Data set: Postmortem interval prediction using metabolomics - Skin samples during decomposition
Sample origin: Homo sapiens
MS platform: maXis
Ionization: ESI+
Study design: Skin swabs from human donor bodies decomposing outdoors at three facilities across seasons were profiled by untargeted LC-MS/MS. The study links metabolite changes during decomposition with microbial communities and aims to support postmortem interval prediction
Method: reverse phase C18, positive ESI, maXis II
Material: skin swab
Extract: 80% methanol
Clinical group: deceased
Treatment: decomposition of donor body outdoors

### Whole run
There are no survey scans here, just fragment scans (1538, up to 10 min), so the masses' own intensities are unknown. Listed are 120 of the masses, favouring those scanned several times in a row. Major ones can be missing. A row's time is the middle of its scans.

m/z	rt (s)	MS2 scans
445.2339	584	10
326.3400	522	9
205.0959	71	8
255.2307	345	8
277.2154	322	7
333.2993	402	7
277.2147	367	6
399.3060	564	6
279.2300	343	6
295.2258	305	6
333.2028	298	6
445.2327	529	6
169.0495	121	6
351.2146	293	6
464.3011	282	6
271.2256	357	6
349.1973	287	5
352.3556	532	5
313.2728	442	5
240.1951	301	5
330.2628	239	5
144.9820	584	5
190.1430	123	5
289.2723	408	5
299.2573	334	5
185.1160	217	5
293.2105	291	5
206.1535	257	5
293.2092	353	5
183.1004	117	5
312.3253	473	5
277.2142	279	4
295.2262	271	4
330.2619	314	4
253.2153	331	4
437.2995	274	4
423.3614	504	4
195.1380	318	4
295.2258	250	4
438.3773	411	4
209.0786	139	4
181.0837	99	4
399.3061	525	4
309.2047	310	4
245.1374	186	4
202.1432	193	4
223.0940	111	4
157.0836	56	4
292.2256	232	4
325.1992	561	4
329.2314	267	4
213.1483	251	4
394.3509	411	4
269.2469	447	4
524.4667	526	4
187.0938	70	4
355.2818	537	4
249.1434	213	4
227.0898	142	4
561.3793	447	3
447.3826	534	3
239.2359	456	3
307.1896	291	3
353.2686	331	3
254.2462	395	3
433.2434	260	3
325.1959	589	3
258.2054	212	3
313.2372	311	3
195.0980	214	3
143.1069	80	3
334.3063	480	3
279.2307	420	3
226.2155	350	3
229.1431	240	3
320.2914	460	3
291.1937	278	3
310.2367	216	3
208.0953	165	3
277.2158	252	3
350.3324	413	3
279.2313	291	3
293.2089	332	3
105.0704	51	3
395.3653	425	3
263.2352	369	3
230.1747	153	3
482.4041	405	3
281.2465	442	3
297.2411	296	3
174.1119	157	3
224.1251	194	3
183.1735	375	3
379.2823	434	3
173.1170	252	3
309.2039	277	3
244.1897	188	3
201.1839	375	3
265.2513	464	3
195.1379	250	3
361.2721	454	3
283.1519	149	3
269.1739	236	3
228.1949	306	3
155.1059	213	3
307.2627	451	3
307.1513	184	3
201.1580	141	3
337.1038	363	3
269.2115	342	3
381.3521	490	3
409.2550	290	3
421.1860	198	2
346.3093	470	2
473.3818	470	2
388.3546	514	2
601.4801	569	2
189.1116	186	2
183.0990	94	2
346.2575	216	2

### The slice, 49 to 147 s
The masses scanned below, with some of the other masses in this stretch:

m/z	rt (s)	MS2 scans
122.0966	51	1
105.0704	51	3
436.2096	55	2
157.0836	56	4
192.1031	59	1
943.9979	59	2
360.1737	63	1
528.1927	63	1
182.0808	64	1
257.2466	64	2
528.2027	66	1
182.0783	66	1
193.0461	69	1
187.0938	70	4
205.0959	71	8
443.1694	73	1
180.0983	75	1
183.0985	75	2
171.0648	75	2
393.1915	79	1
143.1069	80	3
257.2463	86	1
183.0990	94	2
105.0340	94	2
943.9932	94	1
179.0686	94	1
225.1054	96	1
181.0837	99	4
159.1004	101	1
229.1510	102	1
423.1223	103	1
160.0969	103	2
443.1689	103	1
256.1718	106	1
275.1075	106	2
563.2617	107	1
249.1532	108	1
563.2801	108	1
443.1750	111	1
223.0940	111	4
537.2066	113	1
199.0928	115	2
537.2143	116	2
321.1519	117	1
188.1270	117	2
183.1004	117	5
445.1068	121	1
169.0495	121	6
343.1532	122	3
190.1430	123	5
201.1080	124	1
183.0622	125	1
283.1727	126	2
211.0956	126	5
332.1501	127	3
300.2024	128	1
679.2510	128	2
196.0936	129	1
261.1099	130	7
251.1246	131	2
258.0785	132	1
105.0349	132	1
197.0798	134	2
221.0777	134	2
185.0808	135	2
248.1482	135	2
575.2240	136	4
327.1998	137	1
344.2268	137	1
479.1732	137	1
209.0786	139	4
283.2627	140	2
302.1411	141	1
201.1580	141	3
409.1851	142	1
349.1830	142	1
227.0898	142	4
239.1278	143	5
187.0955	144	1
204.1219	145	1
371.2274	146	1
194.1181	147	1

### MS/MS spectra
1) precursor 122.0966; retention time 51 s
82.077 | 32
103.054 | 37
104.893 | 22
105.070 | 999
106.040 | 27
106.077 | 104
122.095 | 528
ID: Ion formula C8H12N+; adduct and structure open. Confidence 1.00. Likely class: Benzene and substituted derivatives.
Assigned peaks: 105.070 C8H9+ (loss of NH3); 122.095 C8H12N+ precursor

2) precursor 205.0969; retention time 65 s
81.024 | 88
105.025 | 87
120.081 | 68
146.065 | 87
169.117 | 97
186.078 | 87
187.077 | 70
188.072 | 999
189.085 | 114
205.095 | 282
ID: C11H13N2O2+; most likely C11H12N2O2 as [M+H]+. No structure assigned. Confidence 0.93.
Chance of each structure for C11H12N2O2 [M+H]+: 2-(1H-indol-3-ylmethylamino)acetic acid, O=C(O)CNCc1c[nH]c2ccccc12 (12%); something else (88%)
Assigned peaks: 120.081 C8H10N+ (loss of C3H3NO2); 188.072 C11H10NO2+ (loss of NH3); 205.095 C11H13N2O2+ precursor

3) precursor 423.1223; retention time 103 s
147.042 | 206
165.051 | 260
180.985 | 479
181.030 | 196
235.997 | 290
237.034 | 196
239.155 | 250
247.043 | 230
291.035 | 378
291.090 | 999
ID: Ion formula C20H23O10+; adduct and structure open. A better scan would help confirm this. Much of the strong signal is not assigned to this ion.

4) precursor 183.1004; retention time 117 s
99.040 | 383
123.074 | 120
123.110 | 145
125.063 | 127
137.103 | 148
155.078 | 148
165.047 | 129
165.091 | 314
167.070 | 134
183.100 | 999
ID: Ion formula C10H15O3+; adduct and structure open. A better scan would help confirm this.

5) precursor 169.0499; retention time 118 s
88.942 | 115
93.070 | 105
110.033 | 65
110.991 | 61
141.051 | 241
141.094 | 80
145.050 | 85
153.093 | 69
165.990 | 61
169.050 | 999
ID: Ion formula C8H9O4+; adduct and structure open. A better scan would help confirm this.

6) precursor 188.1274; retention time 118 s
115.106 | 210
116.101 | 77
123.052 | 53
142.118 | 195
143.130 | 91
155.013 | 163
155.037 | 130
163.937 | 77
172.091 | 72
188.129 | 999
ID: Ion formula probably C9H18NO3+.

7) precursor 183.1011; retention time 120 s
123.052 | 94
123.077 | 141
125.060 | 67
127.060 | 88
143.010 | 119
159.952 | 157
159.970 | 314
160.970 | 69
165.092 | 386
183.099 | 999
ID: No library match. No formula scored well. Losses from the precursor: H2O to 165.092.

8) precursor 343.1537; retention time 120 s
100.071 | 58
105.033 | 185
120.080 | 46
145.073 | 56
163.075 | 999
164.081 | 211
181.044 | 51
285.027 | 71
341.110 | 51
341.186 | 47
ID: Likely Di(propylene glycol) dibenzoate, CC(COCC(C)OC(=O)c1ccccc1)OC(=O)c1ccccc1 (C20H22O5, [M+H]+). A better scan would help confirm this. Confidence 0.72.
Chance of each structure for C20H22O5 [M+H]+: Di(propylene glycol) dibenzoate, CC(COCC(C)OC(=O)c1ccccc1)OC(=O)c1ccccc1 (72%); 2-(2-benzoyloxypropoxy)propyl benzoate, CC(COC(=O)c1ccccc1)OCC(C)OC(=O)c1ccccc1 (12%); 2-(1-benzoyloxypropan-2-yloxy)propyl benzoate, CC(COC(=O)c1ccccc1)OC(C)COC(=O)c1ccccc1 (3%); something else (13%)
Assigned peaks: 105.033 C7H5O+ benzoyl; 163.075 C10H11O2+ (*CC(C)OC(=O)c1ccccc1)

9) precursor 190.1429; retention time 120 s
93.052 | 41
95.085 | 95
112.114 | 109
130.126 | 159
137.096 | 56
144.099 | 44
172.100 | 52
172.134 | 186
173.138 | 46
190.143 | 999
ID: Ion formula probably C9H20NO3+.

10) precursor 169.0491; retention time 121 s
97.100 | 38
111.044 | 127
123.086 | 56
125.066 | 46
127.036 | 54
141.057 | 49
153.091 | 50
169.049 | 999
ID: Ion formula C8H9O4+; adduct and structure open.

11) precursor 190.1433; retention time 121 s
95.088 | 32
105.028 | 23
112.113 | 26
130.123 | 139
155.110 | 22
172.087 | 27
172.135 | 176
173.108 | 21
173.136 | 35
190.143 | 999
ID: C9H20NO3+; most likely C9H19NO3 as [M+H]+. No structure assigned. A better scan would help confirm this. Confidence 0.88.
Chance of each structure for C9H19NO3 [M+H]+: CCCCCC(O)C(N)CC(=O)O (in silico) (11%); something else (89%)
Assigned peaks: 112.113 C7H14N+ (loss of C2H6O3); 130.123 C7H16NO+ (loss of C2H4O2); 172.135 C9H18NO2+ (loss of H2O); 190.143 C9H20NO3+ precursor

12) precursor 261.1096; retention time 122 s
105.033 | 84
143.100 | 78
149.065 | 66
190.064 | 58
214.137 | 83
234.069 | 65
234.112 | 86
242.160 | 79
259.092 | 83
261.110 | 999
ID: Ion formula C13H18NaO4+; adduct and structure open. This ion alone may not settle the call.

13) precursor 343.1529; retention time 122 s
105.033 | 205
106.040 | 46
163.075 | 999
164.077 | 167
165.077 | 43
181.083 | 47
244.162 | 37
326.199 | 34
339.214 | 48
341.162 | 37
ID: Likely Di(propylene glycol) dibenzoate, CC(COCC(C)OC(=O)c1ccccc1)OC(=O)c1ccccc1 (C20H22O5, [M+H]+). A better scan would help confirm this. Confidence 0.72.
Chance of each structure for C20H22O5 [M+H]+: Di(propylene glycol) dibenzoate, CC(COCC(C)OC(=O)c1ccccc1)OC(=O)c1ccccc1 (72%); 2-(2-benzoyloxypropoxy)propyl benzoate, CC(COC(=O)c1ccccc1)OCC(C)OC(=O)c1ccccc1 (12%); 2-(1-benzoyloxypropan-2-yloxy)propyl benzoate, CC(COC(=O)c1ccccc1)OC(C)COC(=O)c1ccccc1 (3%); something else (13%)
Assigned peaks: 105.033 C7H5O+ benzoyl; 163.075 C10H11O2+ (*CC(C)OC(=O)c1ccccc1)

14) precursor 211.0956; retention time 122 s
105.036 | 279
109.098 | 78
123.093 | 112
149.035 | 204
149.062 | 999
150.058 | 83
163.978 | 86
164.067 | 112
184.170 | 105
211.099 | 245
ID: Ion formula C11H15O4+; adduct and structure open. A better scan would help confirm this. Much of the strong signal is not assigned to this ion.

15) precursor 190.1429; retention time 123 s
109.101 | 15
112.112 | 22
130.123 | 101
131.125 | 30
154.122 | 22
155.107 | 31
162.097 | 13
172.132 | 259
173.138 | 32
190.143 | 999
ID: C9H20NO3+; most likely C9H19NO3 as [M+H]+. No structure assigned. Confidence 0.92. Likely class: Carboxylic acids and derivatives. A better scan would help confirm this.
Assigned peaks: 109.101 C8H13+; 112.112 C7H14N+ (loss of C2H6O3); 130.123 C7H16NO+ (loss of C2H4O2); 154.122 C9H16NO+ (loss of 2 H2O); 155.107 C9H15O2+ (loss of H2O + NH3); 172.132 C9H18NO2+ (loss of H2O); 190.143 C9H20NO3+ precursor

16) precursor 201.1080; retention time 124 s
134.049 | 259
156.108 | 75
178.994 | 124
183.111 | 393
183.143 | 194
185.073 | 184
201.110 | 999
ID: Ion formula probably C8H18NaO4+. This ion alone may not settle the call.

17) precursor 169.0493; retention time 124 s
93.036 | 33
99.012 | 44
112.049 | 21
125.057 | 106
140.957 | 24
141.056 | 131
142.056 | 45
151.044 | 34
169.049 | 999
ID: C8H9O4+; most likely C8H8O4 as [M+H]+. No structure assigned.

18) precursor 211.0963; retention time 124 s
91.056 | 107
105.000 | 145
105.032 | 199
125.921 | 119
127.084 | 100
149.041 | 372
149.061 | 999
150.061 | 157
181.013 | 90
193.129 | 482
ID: C11H15O4+; most likely C11H14O4 as [M+H]+. No structure assigned.

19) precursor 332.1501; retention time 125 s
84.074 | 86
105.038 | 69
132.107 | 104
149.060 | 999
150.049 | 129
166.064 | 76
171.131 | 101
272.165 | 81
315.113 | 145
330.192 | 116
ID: Ion formula C18H22NO5+; adduct and structure open. A better scan would help confirm this. Confidence 0.91.
Assigned peaks: 149.060 C9H9O2+; 166.064 C12H8N+

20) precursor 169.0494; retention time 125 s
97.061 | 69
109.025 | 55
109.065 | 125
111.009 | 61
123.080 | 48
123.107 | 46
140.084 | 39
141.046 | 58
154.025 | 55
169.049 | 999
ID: C8H9O4+; most likely C8H8O4 as [M+H]+. No structure assigned.

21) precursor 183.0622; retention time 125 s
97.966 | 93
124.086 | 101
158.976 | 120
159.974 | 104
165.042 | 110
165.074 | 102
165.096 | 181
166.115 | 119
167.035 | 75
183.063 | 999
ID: Ion formula probably C7H12NaO4+. This ion alone may not settle the call.

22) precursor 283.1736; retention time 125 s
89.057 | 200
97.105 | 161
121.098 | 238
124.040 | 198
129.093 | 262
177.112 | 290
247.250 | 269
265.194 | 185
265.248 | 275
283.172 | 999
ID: Ion formula probably C12H27O7+. A better scan would help confirm this. Much of the strong signal is not assigned to this ion.

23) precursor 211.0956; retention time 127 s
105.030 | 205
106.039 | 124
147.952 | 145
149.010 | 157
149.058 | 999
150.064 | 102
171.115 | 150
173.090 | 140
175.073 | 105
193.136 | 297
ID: [M+H]+ of C11H14O4; best candidate, uncertain: 2-(2-Hydroxyethoxy)ethyl benzoate, O=C(OCCOCCO)c1ccccc1.

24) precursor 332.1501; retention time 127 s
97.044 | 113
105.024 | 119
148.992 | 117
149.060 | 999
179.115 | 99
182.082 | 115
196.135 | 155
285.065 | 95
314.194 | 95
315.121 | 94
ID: Ion formula probably C18H22NO5+. Confidence 0.68.
Assigned peaks: 149.060 C9H9O2+; 182.082 C9H12NO3+; 196.135 C11H18NO2+; 315.121 C18H19O5+ (loss of NH3)

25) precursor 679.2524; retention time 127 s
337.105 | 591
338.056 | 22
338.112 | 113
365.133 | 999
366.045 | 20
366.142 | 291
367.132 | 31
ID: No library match. Ranked ion formulas (unconfirmed): C33H43O15+ 0.13.

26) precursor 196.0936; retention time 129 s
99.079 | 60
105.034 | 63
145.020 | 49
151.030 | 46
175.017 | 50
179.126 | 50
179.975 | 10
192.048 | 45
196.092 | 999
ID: Ion formula C8H15NNaO3+; adduct and structure open. This ion alone may not settle the call.

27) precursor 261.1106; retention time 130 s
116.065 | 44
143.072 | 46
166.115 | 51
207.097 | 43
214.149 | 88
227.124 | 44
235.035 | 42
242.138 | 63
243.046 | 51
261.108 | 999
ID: Ion formula probably C13H18NaO4+. This ion alone may not settle the call.

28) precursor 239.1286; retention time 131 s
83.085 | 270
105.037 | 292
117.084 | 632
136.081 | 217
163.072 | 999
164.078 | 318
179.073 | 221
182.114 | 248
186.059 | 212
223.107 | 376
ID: Ion formula C13H19O4+; adduct and structure open. A better scan would help confirm this. Much of the strong signal is not assigned to this ion.

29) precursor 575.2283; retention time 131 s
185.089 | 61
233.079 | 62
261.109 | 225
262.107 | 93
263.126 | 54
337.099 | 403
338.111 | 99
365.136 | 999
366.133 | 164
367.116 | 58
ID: C31H36NaO9+; most likely C31H36O9 as [M+Na]+. No structure assigned. A better scan would help confirm this. Confidence 0.74.
Assigned peaks: 261.109 C13H18NaO4+

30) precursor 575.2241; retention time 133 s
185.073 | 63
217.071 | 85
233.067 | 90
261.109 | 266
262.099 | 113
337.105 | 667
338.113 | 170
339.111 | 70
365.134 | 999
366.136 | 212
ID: C31H36NaO9+; most likely C31H36O9 as [M+Na]+. No structure assigned. Confidence 0.73.
Assigned peaks: 217.071 C9H13O6+; 233.067 C9H13O7+; 261.109 C13H18NaO4+; 339.111 C16H19O8+; 365.134 C20H22NaO5+

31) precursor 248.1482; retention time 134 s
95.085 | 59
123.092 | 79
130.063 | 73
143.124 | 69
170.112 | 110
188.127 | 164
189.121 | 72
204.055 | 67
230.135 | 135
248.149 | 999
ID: Ion formula probably C11H22NO5+. This spectrum alone may not be enough to confirm it.

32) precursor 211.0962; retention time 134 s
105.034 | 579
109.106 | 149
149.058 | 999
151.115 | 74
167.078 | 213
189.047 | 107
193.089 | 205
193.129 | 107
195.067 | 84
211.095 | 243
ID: Ion formula probably C11H15O4+. Much of the strong signal is not assigned to this ion.

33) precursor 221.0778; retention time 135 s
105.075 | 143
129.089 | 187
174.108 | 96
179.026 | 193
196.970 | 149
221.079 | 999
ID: Ion formula probably C10H14NaO4+. This ion alone may not settle the call.

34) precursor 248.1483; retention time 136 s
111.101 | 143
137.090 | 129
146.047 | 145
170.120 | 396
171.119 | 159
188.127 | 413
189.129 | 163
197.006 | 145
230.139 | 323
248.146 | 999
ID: Ion formula probably C11H22NO5+.

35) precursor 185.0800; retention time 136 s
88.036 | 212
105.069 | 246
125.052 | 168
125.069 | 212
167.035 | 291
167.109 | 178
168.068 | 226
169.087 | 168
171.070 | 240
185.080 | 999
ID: Ion formula C9H13O4+; adduct and structure open. A better scan would help confirm this. Much of the strong signal is not assigned to this ion.

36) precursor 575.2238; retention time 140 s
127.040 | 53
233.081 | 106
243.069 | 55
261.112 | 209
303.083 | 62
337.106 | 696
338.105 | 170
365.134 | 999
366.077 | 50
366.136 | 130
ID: C31H36NaO9+; most likely C31H36O9 as [M+Na]+. No structure assigned. Confidence 0.75.
Assigned peaks: 127.040 C6H7O3+; 243.069 C7H15O9+

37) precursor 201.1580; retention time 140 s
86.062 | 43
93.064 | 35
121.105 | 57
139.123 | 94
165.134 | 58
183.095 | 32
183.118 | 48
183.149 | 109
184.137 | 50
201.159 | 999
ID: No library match. No formula scored well. Losses from the precursor: H2O to 183.149.

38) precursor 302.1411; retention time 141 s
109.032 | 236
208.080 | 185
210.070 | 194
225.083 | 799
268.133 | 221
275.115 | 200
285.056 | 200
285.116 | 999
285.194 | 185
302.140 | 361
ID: Ion formula probably C17H20NO4+. A better scan would help confirm this.

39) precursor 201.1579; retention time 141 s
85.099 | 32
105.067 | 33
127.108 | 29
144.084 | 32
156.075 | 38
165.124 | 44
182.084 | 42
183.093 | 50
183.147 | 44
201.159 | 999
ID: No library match. No formula scored well. Losses from the precursor: H2O to 183.147.

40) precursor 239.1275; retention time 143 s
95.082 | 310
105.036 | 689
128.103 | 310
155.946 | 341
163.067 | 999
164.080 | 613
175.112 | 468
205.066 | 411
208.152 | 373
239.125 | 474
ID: Ion formula probably C13H19O4+. A better scan would help confirm this. Much of the strong signal is not assigned to this ion.

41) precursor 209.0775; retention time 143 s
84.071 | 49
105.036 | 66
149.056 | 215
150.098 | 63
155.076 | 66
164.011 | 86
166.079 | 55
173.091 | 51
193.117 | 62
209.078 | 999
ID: Ion formula probably C9H14NaO4+. A better scan would help confirm this.

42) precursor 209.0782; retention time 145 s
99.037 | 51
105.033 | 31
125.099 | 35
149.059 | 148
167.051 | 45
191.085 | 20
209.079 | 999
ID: Ion formula probably C11H13O4+. A better scan would help confirm this. Confidence 0.77.
Chance of each structure for C11H12O4 [M+H]+: 3,3-dimethoxy-1-phenylpropane-1,2-dione, COC(OC)C(=O)C(=O)c1ccccc1 (20%); something else (80%)
Assigned peaks: 105.033 C7H5O+; 149.059 C9H9O2+ (loss of C2H4O2); 209.079 C11H13O4+ precursor

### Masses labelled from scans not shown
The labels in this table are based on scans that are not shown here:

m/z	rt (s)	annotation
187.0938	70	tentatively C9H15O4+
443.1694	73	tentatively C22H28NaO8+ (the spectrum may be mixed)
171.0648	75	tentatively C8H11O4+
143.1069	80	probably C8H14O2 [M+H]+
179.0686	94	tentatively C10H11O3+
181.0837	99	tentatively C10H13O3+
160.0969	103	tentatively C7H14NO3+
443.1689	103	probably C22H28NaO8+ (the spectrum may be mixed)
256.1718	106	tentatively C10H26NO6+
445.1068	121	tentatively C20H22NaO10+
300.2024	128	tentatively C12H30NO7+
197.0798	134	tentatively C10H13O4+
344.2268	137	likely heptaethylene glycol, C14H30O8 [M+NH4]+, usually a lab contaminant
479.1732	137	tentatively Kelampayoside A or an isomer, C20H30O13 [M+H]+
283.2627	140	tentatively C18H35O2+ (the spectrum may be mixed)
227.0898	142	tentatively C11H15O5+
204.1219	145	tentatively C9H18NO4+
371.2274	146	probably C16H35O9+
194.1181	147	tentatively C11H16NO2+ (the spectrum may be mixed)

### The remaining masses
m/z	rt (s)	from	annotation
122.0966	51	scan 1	C8H12N+
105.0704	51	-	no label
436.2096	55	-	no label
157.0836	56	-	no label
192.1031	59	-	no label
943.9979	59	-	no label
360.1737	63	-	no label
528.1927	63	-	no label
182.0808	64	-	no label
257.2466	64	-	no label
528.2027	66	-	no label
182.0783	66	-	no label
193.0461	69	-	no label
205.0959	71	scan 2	probably C11H12N2O2 [M+H]+
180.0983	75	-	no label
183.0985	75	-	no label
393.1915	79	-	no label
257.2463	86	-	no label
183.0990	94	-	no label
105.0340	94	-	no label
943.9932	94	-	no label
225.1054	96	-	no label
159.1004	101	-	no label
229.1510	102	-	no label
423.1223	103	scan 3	probably C20H23O10+ (the spectrum may be mixed)
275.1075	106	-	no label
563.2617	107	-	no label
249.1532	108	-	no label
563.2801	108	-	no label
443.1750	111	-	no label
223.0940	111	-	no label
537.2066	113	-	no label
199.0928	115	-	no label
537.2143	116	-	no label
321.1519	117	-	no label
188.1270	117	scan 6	tentatively C9H18NO3+
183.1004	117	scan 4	probably C10H15O3+
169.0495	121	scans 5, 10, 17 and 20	probably C8H8O4 [M+H]+
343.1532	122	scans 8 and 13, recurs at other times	likely Di(propylene glycol) dibenzoate, C20H22O5 [M+H]+, usually a lab contaminant (perhaps background, or a peak's tail)
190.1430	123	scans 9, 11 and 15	probably C9H19NO3 [M+H]+
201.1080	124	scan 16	tentatively C8H18NaO4+
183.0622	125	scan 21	tentatively C7H12NaO4+
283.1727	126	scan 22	tentatively C12H27O7+ (the spectrum may be mixed)
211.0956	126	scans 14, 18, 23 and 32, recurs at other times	tentatively 2-(2-Hydroxyethoxy)ethyl benzoate, C11H14O4 [M+H]+, usually a lab contaminant (perhaps background, or a peak's tail)
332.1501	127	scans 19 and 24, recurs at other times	probably C18H22NO5+ (perhaps background, or a peak's tail)
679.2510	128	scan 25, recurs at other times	no label (perhaps background, or a peak's tail)
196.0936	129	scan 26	probably C8H15NNaO3+
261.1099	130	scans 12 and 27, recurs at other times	probably C13H18NaO4+ (perhaps background, or a peak's tail)
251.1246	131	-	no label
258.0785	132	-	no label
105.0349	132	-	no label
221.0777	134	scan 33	tentatively C10H14NaO4+
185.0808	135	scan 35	probably C9H13O4+ (the spectrum may be mixed)
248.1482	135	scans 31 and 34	tentatively C11H22NO5+
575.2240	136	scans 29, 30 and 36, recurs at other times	probably C31H36O9 [M+Na]+ (perhaps background, or a peak's tail)
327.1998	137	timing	probably [M+H]+ of the molecule that gives 344.2268 (likely heptaethylene glycol), usually a lab contaminant
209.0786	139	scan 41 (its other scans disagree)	tentatively C9H14NaO4+
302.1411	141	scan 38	tentatively C17H20NO4+
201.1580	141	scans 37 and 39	no label
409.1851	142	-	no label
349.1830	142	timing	probably [M+Na]+ of the molecule that gives 344.2268 (likely heptaethylene glycol), usually a lab contaminant
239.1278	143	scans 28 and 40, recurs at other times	probably C13H19O4+ (the spectrum may be mixed) (perhaps background, or a peak's tail)
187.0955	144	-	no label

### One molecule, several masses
- At 137 s, 3 masses probably come from one molecule, likely heptaethylene glycol (C14H30O8), usually a lab contaminant: 344.2268 [M+NH4]+, 327.1998 [M+H]+ and 349.1830 [M+Na]+.